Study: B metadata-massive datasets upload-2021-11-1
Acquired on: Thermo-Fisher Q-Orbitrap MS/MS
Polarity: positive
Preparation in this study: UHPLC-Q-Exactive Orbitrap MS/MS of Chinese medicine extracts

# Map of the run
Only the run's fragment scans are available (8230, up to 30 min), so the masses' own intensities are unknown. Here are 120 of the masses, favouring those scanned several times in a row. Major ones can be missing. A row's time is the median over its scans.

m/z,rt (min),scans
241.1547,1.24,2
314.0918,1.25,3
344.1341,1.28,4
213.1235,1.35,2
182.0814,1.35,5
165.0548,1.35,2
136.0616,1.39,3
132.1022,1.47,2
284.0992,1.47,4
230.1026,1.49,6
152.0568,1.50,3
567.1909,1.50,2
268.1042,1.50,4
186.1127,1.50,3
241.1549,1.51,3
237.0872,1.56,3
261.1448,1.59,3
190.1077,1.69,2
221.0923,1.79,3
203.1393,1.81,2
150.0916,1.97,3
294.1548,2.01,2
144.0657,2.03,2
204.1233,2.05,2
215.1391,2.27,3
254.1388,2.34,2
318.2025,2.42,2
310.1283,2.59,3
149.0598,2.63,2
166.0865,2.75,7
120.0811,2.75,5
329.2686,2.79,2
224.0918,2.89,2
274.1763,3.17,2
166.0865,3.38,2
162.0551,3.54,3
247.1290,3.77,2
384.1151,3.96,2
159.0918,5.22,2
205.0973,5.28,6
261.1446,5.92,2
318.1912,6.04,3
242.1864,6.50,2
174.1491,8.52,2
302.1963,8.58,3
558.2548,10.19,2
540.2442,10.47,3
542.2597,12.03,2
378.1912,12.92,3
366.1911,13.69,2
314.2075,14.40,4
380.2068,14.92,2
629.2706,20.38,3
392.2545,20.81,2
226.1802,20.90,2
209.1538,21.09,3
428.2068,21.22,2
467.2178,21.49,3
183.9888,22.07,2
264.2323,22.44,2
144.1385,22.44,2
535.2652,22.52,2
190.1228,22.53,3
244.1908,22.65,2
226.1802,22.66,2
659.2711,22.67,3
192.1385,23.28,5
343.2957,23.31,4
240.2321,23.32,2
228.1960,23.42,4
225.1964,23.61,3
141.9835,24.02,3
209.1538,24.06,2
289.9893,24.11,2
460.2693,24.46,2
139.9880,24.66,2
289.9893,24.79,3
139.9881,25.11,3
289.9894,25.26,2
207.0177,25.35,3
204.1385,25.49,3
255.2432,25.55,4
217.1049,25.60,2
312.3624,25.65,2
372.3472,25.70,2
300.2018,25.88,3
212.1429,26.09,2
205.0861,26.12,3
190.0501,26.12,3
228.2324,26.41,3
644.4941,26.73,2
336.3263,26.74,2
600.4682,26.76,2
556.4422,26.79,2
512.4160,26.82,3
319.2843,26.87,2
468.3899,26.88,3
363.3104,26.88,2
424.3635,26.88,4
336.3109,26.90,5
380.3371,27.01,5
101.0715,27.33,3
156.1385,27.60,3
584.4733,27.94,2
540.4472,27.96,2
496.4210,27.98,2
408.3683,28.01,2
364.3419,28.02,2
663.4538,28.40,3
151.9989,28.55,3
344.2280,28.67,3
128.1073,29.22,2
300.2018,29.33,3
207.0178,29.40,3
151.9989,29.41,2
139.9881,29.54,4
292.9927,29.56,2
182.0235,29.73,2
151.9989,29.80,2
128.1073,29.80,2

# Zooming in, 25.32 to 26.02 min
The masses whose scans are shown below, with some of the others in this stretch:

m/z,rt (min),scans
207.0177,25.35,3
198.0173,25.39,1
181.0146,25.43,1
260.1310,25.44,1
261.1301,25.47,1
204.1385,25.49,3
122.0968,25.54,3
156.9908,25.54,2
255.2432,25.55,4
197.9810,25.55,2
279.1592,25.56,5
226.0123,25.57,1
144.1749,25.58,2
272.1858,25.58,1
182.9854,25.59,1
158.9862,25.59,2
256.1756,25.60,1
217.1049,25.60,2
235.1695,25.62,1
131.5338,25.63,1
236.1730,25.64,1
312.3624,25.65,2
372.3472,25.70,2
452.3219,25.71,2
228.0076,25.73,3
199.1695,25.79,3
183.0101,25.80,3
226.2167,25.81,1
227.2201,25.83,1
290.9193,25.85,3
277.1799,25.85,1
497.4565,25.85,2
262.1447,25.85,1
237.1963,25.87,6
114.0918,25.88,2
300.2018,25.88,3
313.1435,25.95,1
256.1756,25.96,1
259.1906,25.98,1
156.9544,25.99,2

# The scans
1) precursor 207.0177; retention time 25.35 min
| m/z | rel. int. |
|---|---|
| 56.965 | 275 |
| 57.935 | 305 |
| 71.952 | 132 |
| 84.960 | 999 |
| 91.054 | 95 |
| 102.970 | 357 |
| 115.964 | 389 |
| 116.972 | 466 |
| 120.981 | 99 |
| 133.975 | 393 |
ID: Likely inorganic or metal-containing ion.

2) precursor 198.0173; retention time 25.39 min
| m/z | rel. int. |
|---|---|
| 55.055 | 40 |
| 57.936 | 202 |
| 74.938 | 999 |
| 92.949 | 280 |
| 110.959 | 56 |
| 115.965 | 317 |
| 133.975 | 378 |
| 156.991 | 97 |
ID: Likely inorganic or metal-containing ion.

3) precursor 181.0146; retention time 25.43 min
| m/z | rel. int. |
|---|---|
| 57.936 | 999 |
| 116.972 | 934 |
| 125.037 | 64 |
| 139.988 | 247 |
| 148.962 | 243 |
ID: Likely inorganic or metal-containing ion.

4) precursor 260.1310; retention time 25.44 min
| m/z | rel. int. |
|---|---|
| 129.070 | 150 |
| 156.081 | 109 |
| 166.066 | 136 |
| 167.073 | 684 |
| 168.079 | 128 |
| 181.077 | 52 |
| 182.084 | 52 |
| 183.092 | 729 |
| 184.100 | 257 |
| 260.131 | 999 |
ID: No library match. No confident formula.

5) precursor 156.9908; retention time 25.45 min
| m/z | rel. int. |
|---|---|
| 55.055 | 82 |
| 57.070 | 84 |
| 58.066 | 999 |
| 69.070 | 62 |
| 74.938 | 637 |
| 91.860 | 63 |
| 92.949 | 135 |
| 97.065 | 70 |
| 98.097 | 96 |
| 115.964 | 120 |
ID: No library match. No confident formula.

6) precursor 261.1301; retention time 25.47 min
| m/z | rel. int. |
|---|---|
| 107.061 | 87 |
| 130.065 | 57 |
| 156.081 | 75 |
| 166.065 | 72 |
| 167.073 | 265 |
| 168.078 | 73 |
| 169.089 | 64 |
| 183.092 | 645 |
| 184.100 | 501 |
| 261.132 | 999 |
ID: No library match. No confident formula.

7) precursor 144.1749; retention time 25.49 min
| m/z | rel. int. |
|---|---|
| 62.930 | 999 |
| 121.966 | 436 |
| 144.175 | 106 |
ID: Best ion formula, uncertain: C9H22N+. Much of the strong signal is not assigned to this ion.

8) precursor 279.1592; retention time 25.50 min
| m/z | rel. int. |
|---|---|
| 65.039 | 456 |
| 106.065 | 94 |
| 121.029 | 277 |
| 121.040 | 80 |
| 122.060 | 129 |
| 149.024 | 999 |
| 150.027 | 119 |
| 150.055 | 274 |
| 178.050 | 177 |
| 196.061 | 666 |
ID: Ion C16H23O4+, likely [M+H]+ of C16H22O4; structure open. Likely class: Benzene and substituted derivatives.
Peaks: 65.039: C5H5+; 121.029: C7H5O2+; 149.024: C8H5O3+

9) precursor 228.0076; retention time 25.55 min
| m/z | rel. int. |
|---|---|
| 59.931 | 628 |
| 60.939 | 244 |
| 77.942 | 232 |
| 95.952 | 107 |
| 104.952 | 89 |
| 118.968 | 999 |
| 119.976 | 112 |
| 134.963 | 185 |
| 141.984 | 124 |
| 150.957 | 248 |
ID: Likely inorganic or metal-containing ion.

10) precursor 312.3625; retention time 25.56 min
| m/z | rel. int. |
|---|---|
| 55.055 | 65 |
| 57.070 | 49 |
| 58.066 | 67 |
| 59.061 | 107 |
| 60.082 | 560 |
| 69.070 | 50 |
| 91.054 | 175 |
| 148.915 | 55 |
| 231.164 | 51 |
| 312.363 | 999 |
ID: [M]+ of C21H46N; a weak lead is trimethyl(octadecyl)azanium, CCCCCCCCCCCCCCCCCC[N+](C)(C)C or something close to it. Likely class: Organonitrogen compounds.
Peaks: 55.055: C4H7+; 57.070: C4H9+; 58.066: C3H8N+; 60.082: C3H10N+; 69.070: C5H9+; 312.363: C21H46N+ precursor

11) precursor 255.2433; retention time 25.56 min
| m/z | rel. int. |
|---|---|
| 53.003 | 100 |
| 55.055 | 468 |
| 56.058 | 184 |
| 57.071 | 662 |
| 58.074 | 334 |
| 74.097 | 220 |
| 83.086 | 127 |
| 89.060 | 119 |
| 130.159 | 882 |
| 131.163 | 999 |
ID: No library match. No confident formula. By mass alone: 130.159 C8H20N+, 83.086 C6H11+.

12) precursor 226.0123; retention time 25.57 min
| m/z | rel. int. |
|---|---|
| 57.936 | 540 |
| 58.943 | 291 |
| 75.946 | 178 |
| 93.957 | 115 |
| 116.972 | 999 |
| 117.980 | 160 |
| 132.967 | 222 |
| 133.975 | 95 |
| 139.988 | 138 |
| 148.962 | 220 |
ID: Likely inorganic or metal-containing ion.

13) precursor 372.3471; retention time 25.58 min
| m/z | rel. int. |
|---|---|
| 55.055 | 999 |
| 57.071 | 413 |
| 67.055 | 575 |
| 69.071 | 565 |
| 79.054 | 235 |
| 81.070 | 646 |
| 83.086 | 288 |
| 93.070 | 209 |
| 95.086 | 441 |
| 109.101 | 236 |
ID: The ion is C22H46NO3+.
Peaks: 55.055: C4H7+; 57.071: C4H9+; 67.055: C5H7+; 69.071: C5H9+; 79.054: C6H7+; 81.070: C6H9+; 83.086: C6H11+; 93.070: C7H9+; 95.086: C7H11+; 109.101: C8H13+

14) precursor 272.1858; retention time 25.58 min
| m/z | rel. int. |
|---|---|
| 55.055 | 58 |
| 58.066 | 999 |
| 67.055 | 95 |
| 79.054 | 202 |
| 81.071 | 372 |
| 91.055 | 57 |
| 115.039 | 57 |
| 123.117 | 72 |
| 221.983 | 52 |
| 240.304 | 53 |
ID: Ion C14H26NO4+, likely [M+H]+ of C14H25NO4; structure open.
Peaks: 55.055: C4H7+; 58.066: C3H8N+; 67.055: C5H7+; 79.054: C6H7+; 81.071: C6H9+; 91.055: C7H7+; 115.039: C5H7O3+; 123.117: C9H15+
Chance of each structure for C14H25NO4 [M+H]+: CC1(C)CC(OC(=O)CCCC(=O)O)CC(C)(C)N1 0.28; COC(=O)CCC(=O)OC1CC(C)(C)NC(C)(C)C1 0.15; CC(CC(=O)OC1CC(C)(C)NC(C)(C)C1)C(=O)O 0.09; none of these 0.48

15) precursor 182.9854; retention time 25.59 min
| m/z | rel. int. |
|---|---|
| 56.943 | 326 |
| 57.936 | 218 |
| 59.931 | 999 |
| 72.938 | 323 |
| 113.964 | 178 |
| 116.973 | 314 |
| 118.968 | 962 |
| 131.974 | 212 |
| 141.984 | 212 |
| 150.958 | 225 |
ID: Likely inorganic or metal-containing ion.

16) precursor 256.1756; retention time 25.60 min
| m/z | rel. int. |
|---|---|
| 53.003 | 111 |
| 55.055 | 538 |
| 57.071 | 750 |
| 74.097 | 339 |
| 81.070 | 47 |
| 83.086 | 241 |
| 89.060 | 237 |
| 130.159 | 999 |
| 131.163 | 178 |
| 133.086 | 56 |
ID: Best ion formula, uncertain: C10H26NO6+. The call may need more than this one scan.
Peaks: 53.003: C3HO+; 55.055: C4H7+; 57.071: C4H9+; 81.070: C6H9+; 83.086: C6H11+; 89.060: C4H9O2+; 133.086: C6H13O3+

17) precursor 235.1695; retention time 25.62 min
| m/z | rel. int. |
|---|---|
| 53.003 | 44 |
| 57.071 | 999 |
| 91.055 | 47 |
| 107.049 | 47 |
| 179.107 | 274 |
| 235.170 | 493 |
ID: Likely 3,5-Ditert-butyl-4-hydroxybenzaldehyde, CC(C)(C)c1cc(C=O)cc(C(C)(C)C)c1O (C15H22O2, [M+H]+).
Peaks: 53.003: C3HO+; 57.071: C4H9+ from *C(C)(C)C; 91.055: C7H7+ benzyl/tropylium; 107.049: C7H7O+; 179.107: C11H15O2+ from *c1cc(C=O)cc(C(C)(C)C)c1O; 235.170: C15H23O2+ precursor
Chance of each structure for C15H22O2 [M+H]+: 3,5-Ditert-butyl-4-hydroxybenzaldehyde, CC(C)(C)c1cc(C=O)cc(C(C)(C)C)c1O 0.81; 3,5-Di-tert-butylsalicylaldehyde, CC(C)(C)c1cc(C=O)c(O)c(C(C)(C)C)c1 0.06; none of these 0.13

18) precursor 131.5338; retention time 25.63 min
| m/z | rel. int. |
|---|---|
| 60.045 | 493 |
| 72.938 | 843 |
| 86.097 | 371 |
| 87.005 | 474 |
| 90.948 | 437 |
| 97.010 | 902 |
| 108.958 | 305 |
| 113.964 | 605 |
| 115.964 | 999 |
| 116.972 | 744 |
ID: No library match. No confident formula.

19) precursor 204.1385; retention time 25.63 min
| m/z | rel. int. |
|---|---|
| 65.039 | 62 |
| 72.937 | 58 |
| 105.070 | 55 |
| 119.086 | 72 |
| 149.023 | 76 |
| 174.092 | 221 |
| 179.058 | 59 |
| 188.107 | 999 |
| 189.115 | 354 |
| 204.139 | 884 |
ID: Ion C13H18NO+, likely [M+H]+ of C13H17NO; structure open.
Peaks: 65.039: C5H5+; 105.070: C8H9+ (loss of C5H9NO); 119.086: C9H11+ (loss of C4H7NO); 174.092: C11H12NO+ (loss of C2H6); 188.107: C12H14NO+ (loss of CH4); 189.115: C12H15NO+•; 204.139: C13H18NO+ precursor

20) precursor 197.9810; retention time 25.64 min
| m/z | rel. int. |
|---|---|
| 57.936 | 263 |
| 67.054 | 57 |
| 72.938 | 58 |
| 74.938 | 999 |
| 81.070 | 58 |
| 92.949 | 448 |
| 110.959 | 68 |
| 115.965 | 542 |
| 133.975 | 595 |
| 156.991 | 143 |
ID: Likely inorganic or metal-containing ion.

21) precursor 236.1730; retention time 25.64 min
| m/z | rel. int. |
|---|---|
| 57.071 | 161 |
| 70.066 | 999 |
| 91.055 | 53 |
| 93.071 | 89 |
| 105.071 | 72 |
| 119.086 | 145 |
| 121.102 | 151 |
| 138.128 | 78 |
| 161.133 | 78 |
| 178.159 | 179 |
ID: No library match. No confident formula. By mass alone: 138.128 C9H16N+.

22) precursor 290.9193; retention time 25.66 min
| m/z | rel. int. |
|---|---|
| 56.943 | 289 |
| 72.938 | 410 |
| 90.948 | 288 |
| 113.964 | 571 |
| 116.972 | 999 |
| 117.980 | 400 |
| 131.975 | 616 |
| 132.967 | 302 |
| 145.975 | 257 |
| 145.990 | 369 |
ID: Likely inorganic or metal-containing ion.

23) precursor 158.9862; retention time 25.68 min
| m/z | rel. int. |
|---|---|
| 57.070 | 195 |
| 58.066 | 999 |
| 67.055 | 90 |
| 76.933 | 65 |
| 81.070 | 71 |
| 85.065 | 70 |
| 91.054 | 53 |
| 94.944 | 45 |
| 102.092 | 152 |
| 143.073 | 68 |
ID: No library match. No confident formula.

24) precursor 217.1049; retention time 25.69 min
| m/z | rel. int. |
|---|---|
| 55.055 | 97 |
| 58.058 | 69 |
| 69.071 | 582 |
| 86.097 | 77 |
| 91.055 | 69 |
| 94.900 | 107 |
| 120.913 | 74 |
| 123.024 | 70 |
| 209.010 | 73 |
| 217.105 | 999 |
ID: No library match. No confident formula. By mass alone: 91.055 C7H7+, 86.097 C5H12N+.

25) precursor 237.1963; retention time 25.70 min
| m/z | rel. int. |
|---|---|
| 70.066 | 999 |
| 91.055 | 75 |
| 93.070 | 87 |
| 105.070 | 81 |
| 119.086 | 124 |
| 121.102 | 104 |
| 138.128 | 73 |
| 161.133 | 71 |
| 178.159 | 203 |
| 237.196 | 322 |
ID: Ion C14H25N2O+, likely [M+H]+ of C14H24N2O; structure open.
Peaks: 70.066: C4H8N+; 91.055: C7H7+; 93.070: C7H9+; 105.070: C8H9+; 119.086: C9H11+; 121.102: C9H13+; 138.128: C9H16N+ (loss of C5H9NO); 161.133: C12H17+ (loss of C2H8N2O); 178.159: C12H20N+ (loss of C2H5NO); 237.196: C14H25N2O+ precursor

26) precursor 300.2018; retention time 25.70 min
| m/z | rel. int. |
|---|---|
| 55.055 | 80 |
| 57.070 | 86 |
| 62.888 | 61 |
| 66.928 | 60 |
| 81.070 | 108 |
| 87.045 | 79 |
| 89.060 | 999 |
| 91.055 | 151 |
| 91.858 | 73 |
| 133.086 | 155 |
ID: Likely Hexaethylene glycol, OCCOCCOCCOCCOCCOCCO or a close isomer (C12H26O7, [M+NH4]+). Likely class: Organooxygen compounds.
Peaks: 55.055: C4H7+; 57.070: C4H9+; 81.070: C6H9+; 87.045: C4H7O2+; 89.060: C4H9O2+; 91.055: C7H7+; 133.086: C6H13O3+
Chance of each structure for C12H26O7 [M+NH4]+: Hexaethylene glycol, OCCOCCOCCOCCOCCOCCO 0.43; none of these 0.57

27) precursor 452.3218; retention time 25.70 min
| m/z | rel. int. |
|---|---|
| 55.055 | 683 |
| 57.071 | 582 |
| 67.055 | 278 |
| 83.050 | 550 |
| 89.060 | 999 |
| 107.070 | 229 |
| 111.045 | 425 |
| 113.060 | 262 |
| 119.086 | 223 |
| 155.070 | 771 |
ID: Likely Bis[2-(2-butoxyethoxy)ethyl] hexandioate, CCCCOCCOCCOC(=O)CCCCC(=O)OCCOCCOCCCC (C22H42O8, [M+NH4]+).
Peaks: 55.055: C4H7+; 57.071: C4H9+ from *CCCC; 67.055: C5H7+; 83.050: C5H7O+; 89.060: C4H9O2+; 107.070: C4H11O3+; 111.045: C6H7O2+; 113.060: C6H9O2+; 119.086: C9H11+; 155.070: C8H11O3+
Chance of each structure for C22H42O8 [M+NH4]+: Bis[2-(2-butoxyethoxy)ethyl] hexandioate, CCCCOCCOCCOC(=O)CCCCC(=O)OCCOCCOCCCC 0.75; none of these 0.25

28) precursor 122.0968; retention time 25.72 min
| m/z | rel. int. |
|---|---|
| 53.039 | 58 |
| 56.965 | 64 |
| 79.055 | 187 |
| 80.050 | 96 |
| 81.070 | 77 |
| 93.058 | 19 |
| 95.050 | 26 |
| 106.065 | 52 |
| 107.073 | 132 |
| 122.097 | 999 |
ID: The ion is C8H12N+. Likely class: Pyridines and derivatives.
Peaks: 53.039: C4H5+ (loss of C4H7N); 79.055: C6H7+ (loss of C2H5N); 80.050: C5H6N+ (loss of C3H6); 81.070: C6H9+ (loss of C2H3N); 106.065: C7H8N+ (loss of CH4); 107.073: C7H9N+•; 122.097: C8H12N+ precursor

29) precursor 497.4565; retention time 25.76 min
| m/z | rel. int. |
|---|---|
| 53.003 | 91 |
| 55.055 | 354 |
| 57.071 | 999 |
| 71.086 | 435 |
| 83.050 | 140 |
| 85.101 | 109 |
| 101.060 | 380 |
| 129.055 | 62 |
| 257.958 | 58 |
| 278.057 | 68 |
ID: Best ion formula, uncertain: C31H61O4+. Likely class: Fatty Acyls.
Peaks: 53.003: C3HO+; 55.055: C4H7+; 57.071: C4H9+; 71.086: C5H11+; 83.050: C5H7O+; 85.101: C6H13+; 101.060: C5H9O2+; 129.055: C6H9O3+

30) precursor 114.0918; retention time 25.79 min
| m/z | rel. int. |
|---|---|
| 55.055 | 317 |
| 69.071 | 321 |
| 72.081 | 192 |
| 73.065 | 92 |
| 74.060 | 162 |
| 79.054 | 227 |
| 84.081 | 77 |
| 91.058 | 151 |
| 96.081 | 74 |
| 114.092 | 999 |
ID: Ion C6H12NO+, likely [M+H]+ of C6H11NO; structure open.
Peaks: 55.055: C4H7+ (loss of C2H5NO); 69.071: C5H9+ (loss of CH3NO); 72.081: C4H10N+ (loss of C2H2O); 73.065: C4H9O+ (loss of C2H3N); 74.060: C3H8NO+ (loss of C3H4); 79.054: C6H7+ (loss of H2O + NH3); 84.081: C5H10N+ (loss of CH2O); 96.081: C6H10N+ (loss of H2O); 114.092: C6H12NO+ precursor
Chance of each structure: Caprolactam, OC1=NCCCCC1 as [M+H]+ 0.49; beta-Homovaline, CC(C)C(N)CC(=O)O as [M+H-H2O]+ 0.05; none of these 0.46

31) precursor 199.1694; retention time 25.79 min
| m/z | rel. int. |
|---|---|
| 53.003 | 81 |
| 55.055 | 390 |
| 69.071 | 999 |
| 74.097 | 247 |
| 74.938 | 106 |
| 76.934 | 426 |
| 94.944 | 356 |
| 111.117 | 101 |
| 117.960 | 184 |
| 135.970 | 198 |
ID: Best ion formula, uncertain: C12H23O2+. The call may need more than this one scan. Much of the strong signal is not assigned to this ion.

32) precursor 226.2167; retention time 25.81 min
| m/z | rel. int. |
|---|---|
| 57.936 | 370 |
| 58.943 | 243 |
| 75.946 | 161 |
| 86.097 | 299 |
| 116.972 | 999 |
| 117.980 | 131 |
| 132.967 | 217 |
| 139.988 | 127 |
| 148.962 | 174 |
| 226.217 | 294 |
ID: Best ion formula, uncertain: C14H28NO+. The call may need more than this one scan. Much of the strong signal is not assigned to this ion.

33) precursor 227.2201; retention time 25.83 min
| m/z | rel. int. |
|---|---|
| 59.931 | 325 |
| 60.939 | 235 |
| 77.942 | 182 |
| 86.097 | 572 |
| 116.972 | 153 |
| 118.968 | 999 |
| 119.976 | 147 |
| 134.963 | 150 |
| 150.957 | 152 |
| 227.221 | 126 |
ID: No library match. No confident formula.

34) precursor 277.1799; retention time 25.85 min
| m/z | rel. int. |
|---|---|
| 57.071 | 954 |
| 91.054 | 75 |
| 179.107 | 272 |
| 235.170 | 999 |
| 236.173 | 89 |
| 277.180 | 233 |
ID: [M+H]+ of C17H24O3; a weak lead is (2,6-ditert-butyl-4-formylphenyl) acetate, CC(=O)Oc1c(C(C)(C)C)cc(C=O)cc1C(C)(C)C or something close to it.
Peaks: 57.071: C4H9+; 91.054: C7H7+; 179.107: C11H15O2+ (loss of C6H10O); 235.170: C15H23O2+ (loss of C2H2O); 277.180: C17H25O3+ precursor
Chance of each structure for C17H24O3 [M+H]+: (2,6-ditert-butyl-4-formylphenyl) acetate, CC(=O)Oc1c(C(C)(C)C)cc(C=O)cc1C(C)(C)C 0.38; (2,4-ditert-butyl-6-formylphenyl) acetate, CC(=O)Oc1c(C=O)cc(C(C)(C)C)cc1C(C)(C)C 0.05; (3,6-ditert-butyl-2-formylphenyl) acetate, CC(=O)Oc1c(C(C)(C)C)ccc(C(C)(C)C)c1C=O 0.03; CC(=O)OC=C1C=C(C(C)(C)C)C(=O)C(C(C)(C)C)=C1 0.03; none of these 0.51

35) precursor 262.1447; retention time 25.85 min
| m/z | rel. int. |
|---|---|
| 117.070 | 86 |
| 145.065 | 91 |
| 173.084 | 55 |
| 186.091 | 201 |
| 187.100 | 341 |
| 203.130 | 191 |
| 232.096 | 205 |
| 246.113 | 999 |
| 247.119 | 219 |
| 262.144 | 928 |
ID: Best ion formula, uncertain: C15H20NO3+. A better scan would help confirm this.
Peaks: 117.070: C9H9+; 145.065: C10H9O+; 186.091: C12H12NO+ (loss of C3H8O2); 187.100: C12H13NO+•; 203.130: C13H17NO+•; 232.096: C13H14NO3+ (loss of C2H6); 246.113: C14H16NO3+ (loss of CH4); 262.144: C15H20NO3+ precursor

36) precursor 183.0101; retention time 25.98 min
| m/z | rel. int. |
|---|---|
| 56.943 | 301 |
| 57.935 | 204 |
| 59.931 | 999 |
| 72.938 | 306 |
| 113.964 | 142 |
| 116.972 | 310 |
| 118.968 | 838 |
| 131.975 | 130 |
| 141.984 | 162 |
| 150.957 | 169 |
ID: Likely inorganic or metal-containing ion.

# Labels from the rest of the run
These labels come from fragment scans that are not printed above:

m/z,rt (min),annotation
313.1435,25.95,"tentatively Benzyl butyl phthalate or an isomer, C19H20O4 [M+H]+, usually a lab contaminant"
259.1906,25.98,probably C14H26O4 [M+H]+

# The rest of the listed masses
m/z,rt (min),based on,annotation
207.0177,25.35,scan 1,probably an inorganic or metal-containing ion
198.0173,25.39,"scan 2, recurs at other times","probably an inorganic or metal-containing ion (perhaps background, or a peak's tail)"
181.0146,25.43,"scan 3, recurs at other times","probably an inorganic or metal-containing ion (perhaps background, or a peak's tail)"
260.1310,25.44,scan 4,unlabelled
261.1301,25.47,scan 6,unlabelled
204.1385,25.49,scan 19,probably C13H17NO [M+H]+
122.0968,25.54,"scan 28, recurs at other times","C8H12N+ (perhaps background, or a peak's tail)"
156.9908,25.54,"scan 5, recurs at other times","unlabelled (perhaps background, or a peak's tail)"
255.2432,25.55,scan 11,unlabelled
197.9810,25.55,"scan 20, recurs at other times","probably an inorganic or metal-containing ion (perhaps background, or a peak's tail)"
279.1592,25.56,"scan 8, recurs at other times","probably C16H22O4 [M+H]+ (perhaps background, or a peak's tail)"
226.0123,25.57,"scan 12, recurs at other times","probably an inorganic or metal-containing ion (perhaps background, or a peak's tail)"
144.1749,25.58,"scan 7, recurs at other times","tentatively C9H22N+ (the spectrum may be mixed) (perhaps background, or a peak's tail)"
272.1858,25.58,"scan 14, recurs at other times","probably C14H25NO4 [M+H]+ (perhaps background, or a peak's tail)"
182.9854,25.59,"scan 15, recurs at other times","probably an inorganic or metal-containing ion (perhaps background, or a peak's tail)"
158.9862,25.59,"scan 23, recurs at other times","unlabelled (perhaps background, or a peak's tail)"
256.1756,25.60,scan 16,tentatively C10H26NO6+
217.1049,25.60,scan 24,unlabelled
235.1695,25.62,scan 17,"likely 3,5-Ditert-butyl-4-hydroxybenzaldehyde, C15H22O2 [M+H]+, usually a lab contaminant"
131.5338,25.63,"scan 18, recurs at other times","unlabelled (perhaps background, or a peak's tail)"
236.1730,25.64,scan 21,unlabelled
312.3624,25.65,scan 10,"tentatively trimethyl(octadecyl)azanium or an isomer, C21H46N [M]+, usually a lab contaminant"
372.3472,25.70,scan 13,C22H46NO3+
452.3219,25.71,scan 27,"likely Bis[2-(2-butoxyethoxy)ethyl] hexandioate, C22H42O8 [M+NH4]+, usually a lab contaminant"
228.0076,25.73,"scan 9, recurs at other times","probably an inorganic or metal-containing ion (perhaps background, or a peak's tail)"
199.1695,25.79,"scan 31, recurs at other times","tentatively C12H23O2+ (the spectrum may be mixed) (perhaps background, or a peak's tail)"
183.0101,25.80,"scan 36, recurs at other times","probably an inorganic or metal-containing ion (perhaps background, or a peak's tail)"
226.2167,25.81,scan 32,tentatively C14H28NO+ (the spectrum may be mixed)
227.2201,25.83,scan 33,unlabelled
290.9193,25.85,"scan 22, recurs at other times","probably an inorganic or metal-containing ion (perhaps background, or a peak's tail)"
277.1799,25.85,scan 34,"tentatively (2,6-ditert-butyl-4-formylphenyl) acetate or an isomer, C17H24O3 [M+H]+, usually a lab contaminant"
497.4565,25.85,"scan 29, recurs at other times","tentatively C31H61O4+ (perhaps background, or a peak's tail)"
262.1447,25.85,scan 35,tentatively C15H20NO3+
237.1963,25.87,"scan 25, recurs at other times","probably C14H24N2O [M+H]+ (perhaps background, or a peak's tail)"
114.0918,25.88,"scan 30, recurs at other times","probably C6H11NO [M+H]+ (perhaps background, or a peak's tail)"
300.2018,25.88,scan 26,"likely Hexaethylene glycol or an isomer, C12H26O7 [M+NH4]+, usually a lab contaminant"
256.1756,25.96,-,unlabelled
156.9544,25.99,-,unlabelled